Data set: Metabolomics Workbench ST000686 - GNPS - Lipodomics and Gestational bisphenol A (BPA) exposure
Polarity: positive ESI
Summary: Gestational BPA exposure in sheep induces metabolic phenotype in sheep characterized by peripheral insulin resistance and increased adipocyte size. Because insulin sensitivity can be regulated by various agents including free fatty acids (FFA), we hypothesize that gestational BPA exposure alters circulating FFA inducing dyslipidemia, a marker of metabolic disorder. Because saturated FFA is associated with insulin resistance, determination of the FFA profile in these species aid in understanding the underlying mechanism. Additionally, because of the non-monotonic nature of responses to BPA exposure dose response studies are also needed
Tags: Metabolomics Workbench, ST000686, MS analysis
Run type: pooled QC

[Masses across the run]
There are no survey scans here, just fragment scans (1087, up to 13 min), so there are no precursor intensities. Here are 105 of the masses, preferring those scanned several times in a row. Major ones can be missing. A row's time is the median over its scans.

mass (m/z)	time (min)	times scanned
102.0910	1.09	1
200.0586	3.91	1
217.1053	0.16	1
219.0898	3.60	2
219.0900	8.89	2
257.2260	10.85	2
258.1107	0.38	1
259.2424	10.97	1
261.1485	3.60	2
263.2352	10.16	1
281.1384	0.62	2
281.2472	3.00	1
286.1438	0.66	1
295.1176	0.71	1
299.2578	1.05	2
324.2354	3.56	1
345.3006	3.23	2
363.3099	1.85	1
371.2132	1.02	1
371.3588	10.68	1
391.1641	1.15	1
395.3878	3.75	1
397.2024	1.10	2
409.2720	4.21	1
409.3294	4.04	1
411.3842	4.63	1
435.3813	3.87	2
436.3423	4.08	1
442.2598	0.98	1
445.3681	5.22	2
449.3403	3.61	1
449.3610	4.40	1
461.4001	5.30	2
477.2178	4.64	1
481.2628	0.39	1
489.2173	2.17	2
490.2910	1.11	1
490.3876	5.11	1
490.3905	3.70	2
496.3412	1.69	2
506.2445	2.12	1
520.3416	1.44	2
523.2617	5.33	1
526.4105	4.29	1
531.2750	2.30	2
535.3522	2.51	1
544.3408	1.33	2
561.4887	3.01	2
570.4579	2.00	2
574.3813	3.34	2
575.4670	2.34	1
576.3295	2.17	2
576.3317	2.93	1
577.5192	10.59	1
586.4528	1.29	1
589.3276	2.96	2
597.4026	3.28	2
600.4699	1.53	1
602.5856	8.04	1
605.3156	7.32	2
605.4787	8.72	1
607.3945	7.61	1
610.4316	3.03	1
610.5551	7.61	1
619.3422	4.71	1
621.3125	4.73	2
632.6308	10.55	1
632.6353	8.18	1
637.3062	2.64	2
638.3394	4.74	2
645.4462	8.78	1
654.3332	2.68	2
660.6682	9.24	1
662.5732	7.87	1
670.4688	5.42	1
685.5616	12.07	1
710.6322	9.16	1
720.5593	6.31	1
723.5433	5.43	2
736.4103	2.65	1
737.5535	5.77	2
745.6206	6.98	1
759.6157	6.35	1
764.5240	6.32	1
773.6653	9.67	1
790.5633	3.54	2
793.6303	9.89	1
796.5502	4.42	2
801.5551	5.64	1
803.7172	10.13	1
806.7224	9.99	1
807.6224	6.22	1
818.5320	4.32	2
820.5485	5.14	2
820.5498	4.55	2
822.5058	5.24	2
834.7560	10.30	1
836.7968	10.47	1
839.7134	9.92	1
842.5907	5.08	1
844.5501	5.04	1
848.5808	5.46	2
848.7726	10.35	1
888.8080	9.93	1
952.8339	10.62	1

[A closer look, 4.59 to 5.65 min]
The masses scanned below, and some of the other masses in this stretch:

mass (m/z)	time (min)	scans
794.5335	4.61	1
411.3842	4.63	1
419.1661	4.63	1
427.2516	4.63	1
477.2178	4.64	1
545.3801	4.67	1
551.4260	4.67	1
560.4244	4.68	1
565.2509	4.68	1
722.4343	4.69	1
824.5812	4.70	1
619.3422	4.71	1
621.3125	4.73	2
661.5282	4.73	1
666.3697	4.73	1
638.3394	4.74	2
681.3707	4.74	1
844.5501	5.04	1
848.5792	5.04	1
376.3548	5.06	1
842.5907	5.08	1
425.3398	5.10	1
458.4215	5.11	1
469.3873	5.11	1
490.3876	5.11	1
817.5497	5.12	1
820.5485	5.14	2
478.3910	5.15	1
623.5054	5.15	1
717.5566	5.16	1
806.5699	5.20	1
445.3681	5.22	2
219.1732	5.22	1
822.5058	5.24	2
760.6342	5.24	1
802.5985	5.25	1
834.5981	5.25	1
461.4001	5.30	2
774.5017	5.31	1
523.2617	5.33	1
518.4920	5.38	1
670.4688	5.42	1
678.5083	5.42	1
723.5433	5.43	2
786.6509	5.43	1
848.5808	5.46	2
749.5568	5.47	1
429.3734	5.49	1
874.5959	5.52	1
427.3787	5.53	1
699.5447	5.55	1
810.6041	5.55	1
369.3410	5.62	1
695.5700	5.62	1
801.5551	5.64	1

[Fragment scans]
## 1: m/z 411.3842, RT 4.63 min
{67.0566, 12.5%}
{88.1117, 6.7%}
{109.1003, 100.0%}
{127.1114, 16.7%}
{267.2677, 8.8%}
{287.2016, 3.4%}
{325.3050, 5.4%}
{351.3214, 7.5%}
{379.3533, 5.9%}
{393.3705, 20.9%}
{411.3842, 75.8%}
The ion is C26H51O3+. Confidence 1.00. Class: Fatty Acyls.
Annotated peaks:
  109.1003 = C8H13+
  127.1114 = C8H15O+
  267.2677 = C18H35O+
  393.3705 = C26H49O2+ (H2O lost)
  411.3842 = C26H51O3+ precursor

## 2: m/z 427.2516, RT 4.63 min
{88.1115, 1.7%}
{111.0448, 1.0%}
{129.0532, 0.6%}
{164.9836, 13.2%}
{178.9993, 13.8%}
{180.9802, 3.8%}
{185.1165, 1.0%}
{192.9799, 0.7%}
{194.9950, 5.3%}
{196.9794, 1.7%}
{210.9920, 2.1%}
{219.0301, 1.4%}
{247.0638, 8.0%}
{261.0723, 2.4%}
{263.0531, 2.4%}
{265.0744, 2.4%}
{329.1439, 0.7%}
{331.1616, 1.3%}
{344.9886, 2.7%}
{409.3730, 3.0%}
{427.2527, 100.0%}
Small ions: 111.0448 C6H7O2+, 88.1115 C5H14N+.

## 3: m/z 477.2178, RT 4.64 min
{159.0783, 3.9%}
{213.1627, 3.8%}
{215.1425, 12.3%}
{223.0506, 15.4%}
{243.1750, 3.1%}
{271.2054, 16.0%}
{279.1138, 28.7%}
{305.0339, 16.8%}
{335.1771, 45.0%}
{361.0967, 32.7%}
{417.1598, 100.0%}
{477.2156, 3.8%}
Ranked ion formulas (unconfirmed): C31H29N2O3+, score 0.29.

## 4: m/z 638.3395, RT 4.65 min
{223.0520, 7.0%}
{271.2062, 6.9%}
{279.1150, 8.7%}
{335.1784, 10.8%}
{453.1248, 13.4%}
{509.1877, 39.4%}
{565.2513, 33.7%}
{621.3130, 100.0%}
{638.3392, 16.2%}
Tentative composition C33H54NO7P2+. Confidence 0.59.
Annotated peaks:
  223.0520 = C11H12O3P+
  271.2062 = C19H27O+
  621.3130 = C33H51O7P2+ (NH3 lost)
  638.3392 = C33H54NO7P2+ precursor
Possible structures for C33H50O7P2 [M+NH4]+ (probability):
  CC(C)(C)c1ccc(OP2OCC3(CO2)COP(=O)(Oc2ccc(C(C)(C)C)cc2C(C)(C)C)OC3)c(C(C)(C)C)c1 39%
  something else 61%

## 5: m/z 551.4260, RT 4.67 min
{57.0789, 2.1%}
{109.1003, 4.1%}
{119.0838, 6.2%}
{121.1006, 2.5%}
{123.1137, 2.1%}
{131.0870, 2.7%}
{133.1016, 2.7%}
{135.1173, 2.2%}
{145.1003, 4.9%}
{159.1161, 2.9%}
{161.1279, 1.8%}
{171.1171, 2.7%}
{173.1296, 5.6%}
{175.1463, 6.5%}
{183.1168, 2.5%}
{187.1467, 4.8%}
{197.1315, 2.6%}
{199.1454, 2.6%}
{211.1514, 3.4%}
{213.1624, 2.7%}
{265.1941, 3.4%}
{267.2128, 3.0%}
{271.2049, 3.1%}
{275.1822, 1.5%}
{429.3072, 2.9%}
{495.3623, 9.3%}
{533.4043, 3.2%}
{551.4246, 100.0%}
Tentative composition C40H55O+. Confidence 0.84. Class: Prenol lipids.
Annotated peaks:
  109.1003 = C8H13+
  121.1006 = C9H13+
  133.1016 = C10H13+
  135.1173 = C10H15+
  145.1003 = C11H13+
  159.1161 = C12H15+
  171.1171 = C13H15+
  183.1168 = C14H15+
  187.1467 = C14H19+
  197.1315 = C15H17+
  213.1624 = C16H21+
  265.1941 = C20H25+
  271.2049 = C19H27O+
  495.3623 = C36H47O+ (C4H8 lost)
  551.4246 = C40H55O+ precursor
Possible structures for C40H56O2 [M+H-H2O]+ (probability):
  Lutein, CC(C=CC=C(C)C=CC1=C(C)CC(O)CC1(C)C)=CC=CC=C(C)C=CC=C(C)C=CC1C(C)=CC(O)CC1(C)C 28%
  something else 72%

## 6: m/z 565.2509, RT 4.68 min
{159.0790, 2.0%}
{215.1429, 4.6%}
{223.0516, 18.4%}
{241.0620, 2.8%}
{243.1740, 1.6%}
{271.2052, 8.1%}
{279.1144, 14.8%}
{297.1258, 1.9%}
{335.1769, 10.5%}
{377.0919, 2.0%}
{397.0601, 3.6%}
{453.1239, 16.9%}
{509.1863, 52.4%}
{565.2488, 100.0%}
Tentative composition C29H43O7P2+. Confidence 0.58.
Annotated peaks:
  215.1429 = C15H19O+
  223.0516 = C11H12O3P+
  241.0620 = C11H14O4P+
  271.2052 = C19H27O+
  279.1144 = C15H20O3P+
  397.0601 = C17H19O7P2+
  453.1239 = C21H27O7P2+
  509.1863 = C25H35O7P2+ (C4H8 lost)
  565.2488 = C29H43O7P2+ precursor

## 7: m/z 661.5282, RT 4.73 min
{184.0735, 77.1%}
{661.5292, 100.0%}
Level 3: SM 31:1;O2 | C36H73N2O6P | [M+H]+.
Annotated peaks:
  184.0735 = C5H15NO4P+
  661.5292 = C36H74N2O6P+ precursor

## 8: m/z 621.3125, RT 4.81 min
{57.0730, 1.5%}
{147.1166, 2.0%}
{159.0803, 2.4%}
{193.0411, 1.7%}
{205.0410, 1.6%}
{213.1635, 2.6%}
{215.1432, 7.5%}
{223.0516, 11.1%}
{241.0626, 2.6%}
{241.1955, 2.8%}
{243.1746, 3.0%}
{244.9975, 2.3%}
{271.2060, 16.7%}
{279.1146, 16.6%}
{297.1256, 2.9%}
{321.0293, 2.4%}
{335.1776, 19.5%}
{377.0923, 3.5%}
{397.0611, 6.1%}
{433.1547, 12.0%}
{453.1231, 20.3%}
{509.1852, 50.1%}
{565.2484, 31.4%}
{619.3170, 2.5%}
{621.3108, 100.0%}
C33H51O7P2+; most likely C33H50O7P2 as [M+H]+. No structure assigned. Confidence 0.96. Class: Benzene and substituted derivatives.
Annotated peaks:
  147.1166 = C11H15+
  159.0803 = C11H11O+
  213.1635 = C16H21+
  215.1432 = C15H19O+
  223.0516 = C11H12O3P+
  241.0626 = C11H14O4P+
  241.1955 = C18H25+
  243.1746 = C17H23O+
  244.9975 = C5H11O7P2+
  271.2060 = C19H27O+
  279.1146 = C15H20O3P+
  377.0923 = C15H23O7P2+
  397.0611 = C17H19O7P2+
  433.1547 = C19H31O7P2+
  453.1231 = C21H27O7P2+
  509.1852 = C25H35O7P2+
  565.2484 = C29H43O7P2+ (C4H8 lost)
  621.3108 = C33H51O7P2+ precursor

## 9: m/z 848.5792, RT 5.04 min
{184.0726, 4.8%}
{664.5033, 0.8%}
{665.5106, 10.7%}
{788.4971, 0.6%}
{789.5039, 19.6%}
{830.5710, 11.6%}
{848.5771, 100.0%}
Likely the lipid PC 38:4;O (C46H84NO9P, [M+Na]+). Confidence 0.84.
Annotated peaks:
  789.5039 = C43H75NaO9P+ (C3H9N lost)
  848.5771 = C46H84NNaO9P+ precursor

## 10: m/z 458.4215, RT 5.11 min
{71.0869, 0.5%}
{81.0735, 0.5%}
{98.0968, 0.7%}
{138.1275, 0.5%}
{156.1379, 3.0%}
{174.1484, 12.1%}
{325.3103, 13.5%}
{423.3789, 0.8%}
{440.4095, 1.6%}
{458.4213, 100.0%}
C27H56NO4+; most likely C27H55NO4 as [M+H]+. No structure assigned. Confidence 0.94. Class: Fatty Acyls.
Annotated peaks:
  98.0968 = C6H12N+
  156.1379 = C9H18NO+
  174.1484 = C9H20NO2+
  325.3103 = C21H41O2+
  440.4095 = C27H54NO3+ (H2O lost)
  458.4213 = C27H56NO4+ precursor
Possible structures for C27H55NO4 [M+H]+ (probability):
  CCCCCCCCCCCCCCCCCC(=O)OC(C)CN(CC(C)O)CC(C)O (in silico) 10%
  something else 90%

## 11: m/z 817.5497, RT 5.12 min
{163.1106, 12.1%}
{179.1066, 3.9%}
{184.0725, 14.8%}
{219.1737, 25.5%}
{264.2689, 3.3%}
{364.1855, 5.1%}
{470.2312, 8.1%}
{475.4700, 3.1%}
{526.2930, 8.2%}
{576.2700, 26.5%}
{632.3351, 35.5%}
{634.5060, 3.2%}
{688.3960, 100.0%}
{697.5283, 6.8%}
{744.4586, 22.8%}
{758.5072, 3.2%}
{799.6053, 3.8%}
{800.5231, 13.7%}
Tentative composition C48H73N4O7+. This scan alone may not settle the call. Confidence 0.67.
Annotated peaks:
  163.1106 = C11H15O+
  219.1737 = C15H23O+
  364.1855 = C18H26N3O5+
  470.2312 = C30H32NO4+
  576.2700 = C32H38N3O7+
  632.3351 = C36H46N3O7+
  688.3960 = C40H54N3O7+
  744.4586 = C44H62N3O7+ (C4H11N lost)
  800.5231 = C48H70N3O7+ (NH3 lost)

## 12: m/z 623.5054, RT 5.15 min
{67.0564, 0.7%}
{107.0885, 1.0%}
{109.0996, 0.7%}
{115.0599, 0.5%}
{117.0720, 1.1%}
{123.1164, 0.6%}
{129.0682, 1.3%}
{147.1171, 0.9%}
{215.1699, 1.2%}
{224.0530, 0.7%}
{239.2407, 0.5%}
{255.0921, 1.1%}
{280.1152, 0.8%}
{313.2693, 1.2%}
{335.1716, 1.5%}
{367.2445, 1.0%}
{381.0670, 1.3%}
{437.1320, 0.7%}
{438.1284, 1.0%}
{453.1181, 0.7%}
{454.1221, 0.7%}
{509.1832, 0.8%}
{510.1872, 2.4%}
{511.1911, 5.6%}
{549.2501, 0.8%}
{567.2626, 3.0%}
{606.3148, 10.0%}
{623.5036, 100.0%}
Tentative composition C41H67O4+.

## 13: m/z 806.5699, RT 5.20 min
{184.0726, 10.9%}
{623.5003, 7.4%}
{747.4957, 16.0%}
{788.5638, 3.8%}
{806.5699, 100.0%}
Tentative composition C44H82NNaO8P+. Confidence 0.61. Class: Glycerophospholipids.
Annotated peaks:
  747.4957 = C41H73NaO8P+ (C3H9N lost)
  806.5699 = C44H82NNaO8P+ precursor

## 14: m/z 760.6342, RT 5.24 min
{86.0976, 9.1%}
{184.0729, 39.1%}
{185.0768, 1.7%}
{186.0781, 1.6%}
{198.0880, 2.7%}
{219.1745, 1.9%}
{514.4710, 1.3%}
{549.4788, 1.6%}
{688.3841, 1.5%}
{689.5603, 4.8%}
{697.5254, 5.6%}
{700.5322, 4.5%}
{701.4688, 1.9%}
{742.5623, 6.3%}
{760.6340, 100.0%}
The ion is C42H87N3O6P+. Confidence 0.95.
Annotated peaks:
  184.0729 = C5H15NO4P+
  219.1745 = C15H23O+
  689.5603 = C38H78N2O6P+ (C4H9N lost)
  760.6340 = C42H87N3O6P+ precursor

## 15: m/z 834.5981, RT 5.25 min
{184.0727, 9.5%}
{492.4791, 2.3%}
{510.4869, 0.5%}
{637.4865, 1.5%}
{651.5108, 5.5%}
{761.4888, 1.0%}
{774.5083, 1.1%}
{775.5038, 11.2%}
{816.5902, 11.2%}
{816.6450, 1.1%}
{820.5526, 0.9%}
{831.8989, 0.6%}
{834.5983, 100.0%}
phosphatidylcholine; PC 40:6; C48H84NO8P; [M+H]+.
Annotated peaks:
  184.0727 = C5H15NO4P+
  492.4791 = C32H62NO2+
  510.4869 = C32H64NO3+
  816.5902 = C48H83NO7P+ (H2O lost)
  834.5983 = C48H85NO8P+ precursor

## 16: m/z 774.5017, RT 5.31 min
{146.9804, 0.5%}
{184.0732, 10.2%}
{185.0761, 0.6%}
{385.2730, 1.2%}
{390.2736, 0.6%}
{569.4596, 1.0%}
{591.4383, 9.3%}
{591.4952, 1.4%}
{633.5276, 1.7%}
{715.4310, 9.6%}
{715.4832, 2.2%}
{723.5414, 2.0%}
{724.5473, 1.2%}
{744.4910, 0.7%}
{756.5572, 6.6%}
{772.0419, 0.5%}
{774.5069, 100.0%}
The ion is C42H74NNaO8P+. Confidence 0.96. Class: Glycerophospholipids.
Annotated peaks:
  385.2730 = C25H37O3+
  390.2736 = C18H42NNaO4P+
  715.4310 = C39H65NaO8P+ (C3H9N lost)
  744.4910 = C41H72NNaO7P+ (CH2O lost)
  774.5069 = C42H74NNaO8P+ precursor

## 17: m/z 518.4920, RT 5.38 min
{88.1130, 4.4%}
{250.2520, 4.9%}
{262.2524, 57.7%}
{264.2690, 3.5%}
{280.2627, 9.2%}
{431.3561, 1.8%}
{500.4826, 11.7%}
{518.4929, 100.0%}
The ion is C34H64NO2+. Confidence 1.00.
Annotated peaks:
  250.2520 = C17H32N+
  262.2524 = C18H32N+
  264.2690 = C18H34N+
  280.2627 = C18H34NO+
  500.4826 = C34H62NO+ (H2O lost)
  518.4929 = C34H64NO2+ precursor

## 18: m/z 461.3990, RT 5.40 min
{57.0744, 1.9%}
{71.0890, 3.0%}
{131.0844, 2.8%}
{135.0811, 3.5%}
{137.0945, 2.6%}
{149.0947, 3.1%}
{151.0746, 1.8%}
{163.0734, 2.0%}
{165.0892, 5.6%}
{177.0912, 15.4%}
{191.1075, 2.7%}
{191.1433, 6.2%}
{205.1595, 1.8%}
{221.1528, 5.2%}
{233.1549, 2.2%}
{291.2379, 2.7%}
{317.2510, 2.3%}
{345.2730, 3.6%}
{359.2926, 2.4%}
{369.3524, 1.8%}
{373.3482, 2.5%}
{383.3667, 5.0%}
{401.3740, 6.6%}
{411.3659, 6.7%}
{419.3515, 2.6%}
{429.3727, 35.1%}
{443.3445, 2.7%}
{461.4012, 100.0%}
C30H53O3+; most likely C30H52O3 as [M+H]+. No structure assigned. Confidence 0.91.
Annotated peaks:
  131.0844 = C10H11+
  135.0811 = C9H11O+
  151.0746 = C9H11O2+
  177.0912 = C11H13O2+
  191.1433 = C13H19O+
  205.1595 = C14H21O+
  221.1528 = C14H21O2+
  359.2926 = C24H39O2+
  369.3524 = C27H45+ (C3H8O3 lost)
  383.3667 = C28H47+ (C2H6O3 lost)
  419.3515 = C27H47O3+ (C3H6 lost)
  429.3727 = C29H49O2+ (CH4O lost)
  461.4012 = C30H53O3+ precursor
Possible structures for C30H52O3 [M+H]+ (probability):
  COC12OC(C)(CCCC(C)CCCC(C)CCCC(C)C)CCC1=C(C)C(=O)C(C)=C2C 23%
  COCc1c(C)c(C)c(O)c2c1OC(C)(CCCC(C)CCCC(C)CCCC(C)C)CC2 11%
  COCc1c(C)c2c(c(C)c1O)CCC(C)(CCCC(C)CCCC(C)CCCC(C)C)O2 6%
  COC1Cc2c(C)c(O)c(C)c(C)c2OC1(C)CCCC(C)CCCC(C)CCCC(C)C 6%
  COC(C)(CCCC(C)CCCC(C)CCCC(C)C)CCC1=C(C)C(=O)C(C)=C(C)C1=O 6%
  something else 48%

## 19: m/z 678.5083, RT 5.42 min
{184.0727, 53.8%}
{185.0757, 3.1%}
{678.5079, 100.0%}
[M+H]+ of PC 28:0, C36H72NO8P (rule-based lipid annotation).
Annotated peaks:
  184.0727 = C5H15NO4P+
  678.5079 = C36H73NO8P+ precursor

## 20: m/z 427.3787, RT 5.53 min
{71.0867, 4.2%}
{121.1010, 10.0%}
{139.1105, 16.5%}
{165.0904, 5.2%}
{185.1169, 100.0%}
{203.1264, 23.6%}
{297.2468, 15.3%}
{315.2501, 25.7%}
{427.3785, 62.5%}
C26H51O4+; most likely C26H50O4 as [M+H]+. No structure assigned. Confidence 0.93. Class: Fatty Acyls. This scan alone may not settle the call.
Annotated peaks:
  121.1010 = C9H13+
  139.1105 = C9H15O+
  165.0904 = C10H13O2+
  185.1169 = C10H17O3+
  203.1264 = C10H19O4+
  427.3785 = C26H51O4+ precursor
Possible structures for C26H50O4 [M+H]+ (probability):
  bis (2ethylhexyl) sebacate, CCCCC(CC)COC(=O)CCCCCCCCC(=O)OCC(CC)CCCC 20%
  Dioctyl sebacate, CCCCCCCCOC(=O)CCCCCCCCC(=O)OCCCCCCCC 8%
  something else 72%

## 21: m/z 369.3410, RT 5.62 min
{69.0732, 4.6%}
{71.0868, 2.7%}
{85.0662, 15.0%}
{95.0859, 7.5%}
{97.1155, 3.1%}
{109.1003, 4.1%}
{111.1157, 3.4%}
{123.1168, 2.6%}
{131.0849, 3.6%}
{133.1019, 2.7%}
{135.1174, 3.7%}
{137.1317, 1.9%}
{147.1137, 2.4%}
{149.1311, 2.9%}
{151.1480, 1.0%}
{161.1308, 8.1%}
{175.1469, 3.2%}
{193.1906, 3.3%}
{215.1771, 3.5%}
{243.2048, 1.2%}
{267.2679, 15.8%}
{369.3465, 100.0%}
Small ions: 151.1480 C11H19+, 137.1317 C10H17+, 135.1174 C10H15+, 133.1019 C10H13+, 131.0849 C10H11+, 123.1168 C9H15+, 111.1157 C8H15+, 109.1003 C8H13+, 95.0859 C7H11+.

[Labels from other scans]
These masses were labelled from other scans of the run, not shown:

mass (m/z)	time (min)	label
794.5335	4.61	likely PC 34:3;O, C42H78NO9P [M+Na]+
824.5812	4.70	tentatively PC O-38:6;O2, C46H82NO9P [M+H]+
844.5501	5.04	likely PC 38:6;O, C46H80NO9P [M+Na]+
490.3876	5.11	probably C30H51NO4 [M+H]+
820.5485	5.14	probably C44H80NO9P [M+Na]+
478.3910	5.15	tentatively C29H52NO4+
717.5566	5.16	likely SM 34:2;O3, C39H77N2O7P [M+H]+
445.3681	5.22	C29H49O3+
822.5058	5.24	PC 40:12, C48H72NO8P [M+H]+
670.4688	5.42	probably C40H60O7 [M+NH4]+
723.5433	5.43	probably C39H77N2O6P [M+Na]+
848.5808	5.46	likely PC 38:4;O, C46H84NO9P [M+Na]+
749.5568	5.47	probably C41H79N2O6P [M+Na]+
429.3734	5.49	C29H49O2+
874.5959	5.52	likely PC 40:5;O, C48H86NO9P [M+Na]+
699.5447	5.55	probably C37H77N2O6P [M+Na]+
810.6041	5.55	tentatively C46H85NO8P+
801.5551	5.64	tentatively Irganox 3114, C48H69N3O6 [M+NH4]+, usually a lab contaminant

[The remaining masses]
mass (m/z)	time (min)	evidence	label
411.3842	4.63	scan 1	C26H51O3+
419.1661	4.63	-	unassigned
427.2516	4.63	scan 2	unassigned
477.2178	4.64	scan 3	unassigned
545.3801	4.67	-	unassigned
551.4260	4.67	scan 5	tentatively C40H55O+
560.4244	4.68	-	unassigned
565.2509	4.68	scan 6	tentatively C29H43O7P2+
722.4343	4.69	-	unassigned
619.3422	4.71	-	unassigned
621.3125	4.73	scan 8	probably C33H50O7P2 [M+H]+
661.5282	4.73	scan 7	SM 31:1;O2, C36H73N2O6P [M+H]+
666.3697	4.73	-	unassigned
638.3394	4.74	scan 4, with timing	probably [M+NH4]+ of the molecule that gives 621.3125 (C33H50O7P2)
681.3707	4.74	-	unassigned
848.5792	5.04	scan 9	likely PC 38:4;O, C46H84NO9P [M+Na]+
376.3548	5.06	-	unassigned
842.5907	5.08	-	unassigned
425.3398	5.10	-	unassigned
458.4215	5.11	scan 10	probably C27H55NO4 [M+H]+
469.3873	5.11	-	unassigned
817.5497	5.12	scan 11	tentatively C48H73N4O7+
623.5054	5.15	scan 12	tentatively C41H67O4+
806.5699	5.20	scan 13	tentatively C44H82NNaO8P+
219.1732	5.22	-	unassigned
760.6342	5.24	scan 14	C42H87N3O6P+
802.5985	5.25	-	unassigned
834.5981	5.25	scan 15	PC 40:6, C48H84NO8P [M+H]+
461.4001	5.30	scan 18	probably C30H52O3 [M+H]+
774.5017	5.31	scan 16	C42H74NNaO8P+
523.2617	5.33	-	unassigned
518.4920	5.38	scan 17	C34H64NO2+
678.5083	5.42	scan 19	PC 28:0, C36H72NO8P [M+H]+
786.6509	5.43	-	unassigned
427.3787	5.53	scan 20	probably C26H50O4 [M+H]+
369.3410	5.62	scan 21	unassigned
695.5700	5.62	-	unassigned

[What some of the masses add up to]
- At 4.73 min, 2 masses probably come from one molecule, C33H50O7P2: 621.3125 [M+H]+ and 638.3394 [M+NH4]+.